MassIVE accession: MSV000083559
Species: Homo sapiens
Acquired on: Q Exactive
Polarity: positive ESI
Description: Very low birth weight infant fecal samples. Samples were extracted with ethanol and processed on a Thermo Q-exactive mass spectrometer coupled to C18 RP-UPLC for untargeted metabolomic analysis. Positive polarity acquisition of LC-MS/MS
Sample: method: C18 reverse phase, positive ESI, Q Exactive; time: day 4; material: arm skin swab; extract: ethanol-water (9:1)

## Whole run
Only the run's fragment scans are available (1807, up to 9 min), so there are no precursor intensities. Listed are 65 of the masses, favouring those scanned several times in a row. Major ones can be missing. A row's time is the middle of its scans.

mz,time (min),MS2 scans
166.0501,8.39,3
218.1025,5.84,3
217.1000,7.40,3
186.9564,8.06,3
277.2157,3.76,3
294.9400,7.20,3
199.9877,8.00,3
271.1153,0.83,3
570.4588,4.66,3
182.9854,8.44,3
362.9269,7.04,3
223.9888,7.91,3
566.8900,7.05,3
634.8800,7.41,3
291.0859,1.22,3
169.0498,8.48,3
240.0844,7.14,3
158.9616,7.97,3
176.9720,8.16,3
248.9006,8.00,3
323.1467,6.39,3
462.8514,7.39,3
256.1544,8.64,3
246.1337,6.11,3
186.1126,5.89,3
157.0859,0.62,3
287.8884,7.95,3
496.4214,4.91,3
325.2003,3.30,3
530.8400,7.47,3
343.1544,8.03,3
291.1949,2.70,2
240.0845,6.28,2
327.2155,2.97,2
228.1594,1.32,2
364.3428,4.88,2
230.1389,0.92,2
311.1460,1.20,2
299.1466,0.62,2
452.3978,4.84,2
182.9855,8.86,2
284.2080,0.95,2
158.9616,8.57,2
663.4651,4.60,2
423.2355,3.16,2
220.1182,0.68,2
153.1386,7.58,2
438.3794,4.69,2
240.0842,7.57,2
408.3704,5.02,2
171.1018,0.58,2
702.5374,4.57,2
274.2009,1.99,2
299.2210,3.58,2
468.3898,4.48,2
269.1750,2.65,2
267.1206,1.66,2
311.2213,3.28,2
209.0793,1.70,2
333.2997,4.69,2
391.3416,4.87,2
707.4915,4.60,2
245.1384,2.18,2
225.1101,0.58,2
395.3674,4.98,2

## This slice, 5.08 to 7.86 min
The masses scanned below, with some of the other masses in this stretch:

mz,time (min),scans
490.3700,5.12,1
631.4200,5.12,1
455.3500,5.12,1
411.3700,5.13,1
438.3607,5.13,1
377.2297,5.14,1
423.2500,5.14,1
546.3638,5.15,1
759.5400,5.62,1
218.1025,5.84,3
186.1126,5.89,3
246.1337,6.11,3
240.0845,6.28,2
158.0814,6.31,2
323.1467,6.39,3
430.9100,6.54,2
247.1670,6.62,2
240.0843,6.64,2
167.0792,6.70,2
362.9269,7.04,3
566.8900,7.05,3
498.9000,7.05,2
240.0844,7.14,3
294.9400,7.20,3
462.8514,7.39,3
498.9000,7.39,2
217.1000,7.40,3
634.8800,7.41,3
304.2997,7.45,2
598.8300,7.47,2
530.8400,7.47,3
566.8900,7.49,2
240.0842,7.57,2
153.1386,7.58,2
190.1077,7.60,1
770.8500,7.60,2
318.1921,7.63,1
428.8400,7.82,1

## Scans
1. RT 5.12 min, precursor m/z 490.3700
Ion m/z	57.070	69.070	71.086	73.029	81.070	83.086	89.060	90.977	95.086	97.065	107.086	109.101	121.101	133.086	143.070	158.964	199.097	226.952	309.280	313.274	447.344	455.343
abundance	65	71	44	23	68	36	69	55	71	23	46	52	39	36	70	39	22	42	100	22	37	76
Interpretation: Tentative composition C26H52NO7+.
Assigned peaks:
57.070 C4H9+
69.070 C5H9+
71.086 C5H11+
73.029 C3H5O2+
81.070 C6H9+
83.086 C6H11+
95.086 C7H11+
97.065 C6H9O+
107.086 C8H11+
109.101 C8H13+
143.070 C7H11O3+
199.097 C10H15O4+
309.280 C20H37O2+
313.274 C19H37O3+

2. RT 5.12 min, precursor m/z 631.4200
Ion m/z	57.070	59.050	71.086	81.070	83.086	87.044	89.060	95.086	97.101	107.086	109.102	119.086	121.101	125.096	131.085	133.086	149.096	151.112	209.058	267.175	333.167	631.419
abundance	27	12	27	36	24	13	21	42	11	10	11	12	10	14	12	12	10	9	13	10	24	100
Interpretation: Small ions: 131.085 C10H11+, 119.086 C9H11+, 109.102 C8H13+, 107.086 C8H11+, 97.101 C7H13+, 95.086 C7H11+, 89.060 C4H9O2+, 87.044 C4H7O2+, 83.086 C6H11+, 81.070 C6H9+, 71.086 C5H11+, 59.050 C3H7O+, 57.070 C4H9+. Often a marker: 89.060 (polyethylene glycol unit); isomers are possible. No confident formula. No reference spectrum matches.

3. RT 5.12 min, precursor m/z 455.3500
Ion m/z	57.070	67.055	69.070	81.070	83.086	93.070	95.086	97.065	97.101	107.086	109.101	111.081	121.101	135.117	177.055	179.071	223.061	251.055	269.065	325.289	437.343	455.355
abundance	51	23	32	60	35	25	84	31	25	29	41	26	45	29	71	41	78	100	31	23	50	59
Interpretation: The ion is C30H47O3+. This scan alone may not settle the call. Confidence 0.93.
Assigned peaks:
57.070 C4H9+
67.055 C5H7+
69.070 C5H9+
81.070 C6H9+
83.086 C6H11+
93.070 C7H9+
95.086 C7H11+
97.065 C6H9O+
97.101 C7H13+
107.086 C8H11+
109.101 C8H13+
111.081 C7H11O+
135.117 C10H15+
177.055 C10H9O3+
179.071 C10H11O3+
325.289 C24H37+
437.343 C30H45O2+
455.355 C30H47O3+ precursor

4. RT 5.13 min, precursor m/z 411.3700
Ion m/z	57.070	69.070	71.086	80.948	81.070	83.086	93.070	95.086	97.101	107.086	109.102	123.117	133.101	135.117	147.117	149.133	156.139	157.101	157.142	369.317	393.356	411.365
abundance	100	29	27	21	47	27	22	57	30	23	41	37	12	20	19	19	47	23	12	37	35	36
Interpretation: Candidate ion formulas, none certain: C23H47N4O2+ 0.72. If right, neutral C23H46N4O2, [M+H]+. Assuming C23H47N4O2+: fragment formulas: 157.101 C12H13+, 156.139 C9H18NO+, 149.133 C11H17+, 147.117 C11H15+, 135.117 C10H15+, 133.101 C10H13+, 123.117 C9H15+, 109.102 C8H13+, 107.086 C8H11+, 97.101 C7H13+, 95.086 C7H11+, 93.070 C7H9+, 83.086 C6H11+, 81.070 C6H9+, 71.086 C5H11+, 69.070 C5H9+, 57.070 C4H9+. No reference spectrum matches.

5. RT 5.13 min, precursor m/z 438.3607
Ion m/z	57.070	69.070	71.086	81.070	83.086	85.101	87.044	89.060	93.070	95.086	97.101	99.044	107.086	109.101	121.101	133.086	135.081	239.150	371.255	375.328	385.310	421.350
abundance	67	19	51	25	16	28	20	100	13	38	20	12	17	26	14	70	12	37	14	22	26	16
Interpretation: Tentative composition C26H48NO4+. This scan alone may not settle the call. Confidence 0.70.
Assigned peaks:
57.070 C4H9+
69.070 C5H9+
71.086 C5H11+
81.070 C6H9+
83.086 C6H11+
85.101 C6H13+
87.044 C4H7O2+
93.070 C7H9+
95.086 C7H11+
97.101 C7H13+
99.044 C5H7O2+
107.086 C8H11+
109.101 C8H13+
135.081 C9H11O+
375.328 C25H43O2+
385.310 C26H41O2+

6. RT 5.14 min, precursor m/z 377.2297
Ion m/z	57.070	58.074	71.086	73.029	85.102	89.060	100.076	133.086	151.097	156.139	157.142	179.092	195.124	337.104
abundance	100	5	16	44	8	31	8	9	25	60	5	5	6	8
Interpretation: Small ions: 89.060 C4H9O2+, 85.102 C6H13+, 73.029 C3H5O2+, 71.086 C5H11+, 57.070 C4H9+. Often a marker: 89.060 (polyethylene glycol unit); isomers are possible. No confident formula. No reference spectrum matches.

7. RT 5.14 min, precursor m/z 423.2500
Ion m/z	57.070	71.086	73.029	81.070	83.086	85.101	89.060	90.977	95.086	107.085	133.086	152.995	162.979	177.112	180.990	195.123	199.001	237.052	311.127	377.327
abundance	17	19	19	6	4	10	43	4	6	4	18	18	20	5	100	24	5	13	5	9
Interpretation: Tentative composition C20H40O7P+. Confidence 0.60.
Structure candidates for C20H39O7P [M+H]+, most likely first:
(1,4-dioctoxy-1,4-dioxobutan-2-yl)phosphonic acid, CCCCCCCCOC(=O)CC(C(=O)OCCCCCCCC)P(=O)(O)O, p=0.13
dibutyl 2-dibutoxyphosphorylbutanedioate, CCCCOC(=O)CC(C(=O)OCCCC)P(=O)(OCCCC)OCCCC, p=0.09
something else, p=0.78
Assigned peaks:
57.070 C4H9+
71.086 C5H11+
73.029 C3H5O2+
81.070 C6H9+
85.101 C6H13+
89.060 C4H9O2+
95.086 C7H11+
133.086 C6H13O3+
152.995 C3H6O5P+
162.979 C4H4O5P+
177.112 C8H17O4+
180.990 C4H6O6P+
199.001 C4H8O7P+
237.052 C8H14O6P+
311.127 C12H24O7P+

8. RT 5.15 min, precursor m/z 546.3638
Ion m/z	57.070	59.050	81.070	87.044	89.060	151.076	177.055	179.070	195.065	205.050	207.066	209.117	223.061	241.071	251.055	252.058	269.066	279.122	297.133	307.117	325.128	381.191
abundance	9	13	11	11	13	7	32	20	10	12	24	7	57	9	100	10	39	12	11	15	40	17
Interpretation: Ion C28H52NO9+, likely [M+NH4]+ of C28H48O9; structure open. Confidence 0.87.
Assigned peaks:
57.070 C4H9+
59.050 C3H7O+
81.070 C6H9+
87.044 C4H7O2+
89.060 C4H9O2+
151.076 C9H11O2+
177.055 C10H9O3+
179.070 C10H11O3+
195.065 C10H11O4+
205.050 C11H9O4+
207.066 C11H11O4+
209.117 C12H17O3+
223.061 C11H11O5+
241.071 C11H13O6+
251.055 C12H11O6+
269.066 C12H13O7+
279.122 C15H19O5+
297.133 C15H21O6+

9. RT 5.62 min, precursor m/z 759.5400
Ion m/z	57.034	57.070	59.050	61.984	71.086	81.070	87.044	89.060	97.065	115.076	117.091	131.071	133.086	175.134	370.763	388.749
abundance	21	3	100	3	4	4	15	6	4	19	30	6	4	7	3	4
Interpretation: Small ions: 89.060 C4H9O2+, 87.044 C4H7O2+, 59.050 C3H7O+, 57.034 C3H5O+. Candidate ion formulas, none certain: C45H75O9+ 0.25; C38H80O12P+ 0.11. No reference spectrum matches.

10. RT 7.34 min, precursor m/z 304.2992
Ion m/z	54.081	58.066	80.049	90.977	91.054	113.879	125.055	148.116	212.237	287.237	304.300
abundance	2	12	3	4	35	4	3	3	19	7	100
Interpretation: Benzododecinium, CCCCCCCCCCCC[N+](C)(C)Cc1ccccc1 or a close isomer (C21H38N, [M]+). Confidence 0.92.
Structure candidates for C21H38N [M]+, most likely first:
Benzododecinium, CCCCCCCCCCCC[N+](C)(C)Cc1ccccc1, p=0.47
something else, p=0.53
Assigned peaks:
58.066 C3H8N+
80.049 C5H6N+
91.054 C7H7+
212.237 C14H30N+
304.300 C21H38N+ precursor

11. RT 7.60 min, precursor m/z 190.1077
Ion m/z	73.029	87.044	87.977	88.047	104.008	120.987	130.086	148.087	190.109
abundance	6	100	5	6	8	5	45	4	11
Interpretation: The ion is C8H16NO4+. Confidence 0.97. Likely class: Carboxylic acids and derivatives.
Assigned peaks:
73.029 C3H5O2+
87.044 C4H7O2+
130.086 C6H12NO2+
190.109 C8H16NO4+ precursor

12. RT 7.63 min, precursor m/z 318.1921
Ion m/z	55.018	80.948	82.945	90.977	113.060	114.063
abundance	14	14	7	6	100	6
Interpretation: Ion C15H28NO6+, likely [M+NH4]+ of C15H24O6; structure open. Confidence 0.98.
Structure candidates for C15H24O6 [M+NH4]+, most likely first:
2-[2-(2-prop-2-enoyloxypropoxy)propoxy]propyl prop-2-enoate, C=CC(=O)OCC(C)OCC(C)OCC(C)OC(=O)C=C, p=0.40
C=CC(=O)OCC(C)OCC(C)OC(C)COC(=O)C=C, p=0.13
C=CC(=O)OC(C)COCC(C)OCC(C)OC(=O)C=C, p=0.08
C=CC(=O)OCC(C)OC(C)COCC(C)OC(=O)C=C, p=0.03
3-[3-(3-prop-2-enoyloxypropoxy)propoxy]propyl prop-2-enoate, C=CC(=O)OCCCOCCCOCCCOC(=O)C=C, p=0.03
something else, p=0.33
Assigned peaks:
55.018 C3H3O+
113.060 C6H9O2+

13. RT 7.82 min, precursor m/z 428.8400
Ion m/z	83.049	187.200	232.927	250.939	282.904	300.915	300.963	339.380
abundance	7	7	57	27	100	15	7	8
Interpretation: Likely inorganic or metal-containing ion. Confidence 0.80.

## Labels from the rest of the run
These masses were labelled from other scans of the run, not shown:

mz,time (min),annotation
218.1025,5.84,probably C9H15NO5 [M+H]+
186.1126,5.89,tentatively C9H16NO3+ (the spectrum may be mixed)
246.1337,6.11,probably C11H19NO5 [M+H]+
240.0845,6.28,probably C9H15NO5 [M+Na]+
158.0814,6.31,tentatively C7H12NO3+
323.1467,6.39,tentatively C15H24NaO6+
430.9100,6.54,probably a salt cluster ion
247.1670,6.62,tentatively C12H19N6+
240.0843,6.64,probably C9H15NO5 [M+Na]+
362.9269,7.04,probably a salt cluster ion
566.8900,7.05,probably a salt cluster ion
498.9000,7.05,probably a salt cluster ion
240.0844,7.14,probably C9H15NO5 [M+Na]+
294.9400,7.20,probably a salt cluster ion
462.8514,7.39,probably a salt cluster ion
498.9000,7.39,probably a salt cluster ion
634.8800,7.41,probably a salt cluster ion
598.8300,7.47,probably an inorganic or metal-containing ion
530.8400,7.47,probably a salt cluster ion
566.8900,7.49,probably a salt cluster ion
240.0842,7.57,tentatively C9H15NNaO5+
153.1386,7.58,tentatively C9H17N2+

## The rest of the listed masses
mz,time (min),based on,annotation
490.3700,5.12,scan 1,tentatively C26H52NO7+
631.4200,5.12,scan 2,unknown
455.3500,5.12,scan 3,probably C30H47O3+
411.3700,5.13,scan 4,unknown
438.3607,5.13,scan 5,tentatively C26H48NO4+
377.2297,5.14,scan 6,unknown
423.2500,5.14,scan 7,tentatively C20H40O7P+
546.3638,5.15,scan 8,probably C28H48O9 [M+NH4]+
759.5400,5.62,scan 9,unknown
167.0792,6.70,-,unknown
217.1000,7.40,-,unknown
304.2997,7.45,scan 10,"Benzododecinium or an isomer, C21H38N [M]+, usually a lab contaminant"
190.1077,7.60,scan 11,C8H16NO4+
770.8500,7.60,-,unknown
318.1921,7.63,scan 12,probably C15H24O6 [M+NH4]+
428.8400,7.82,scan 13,probably an inorganic or metal-containing ion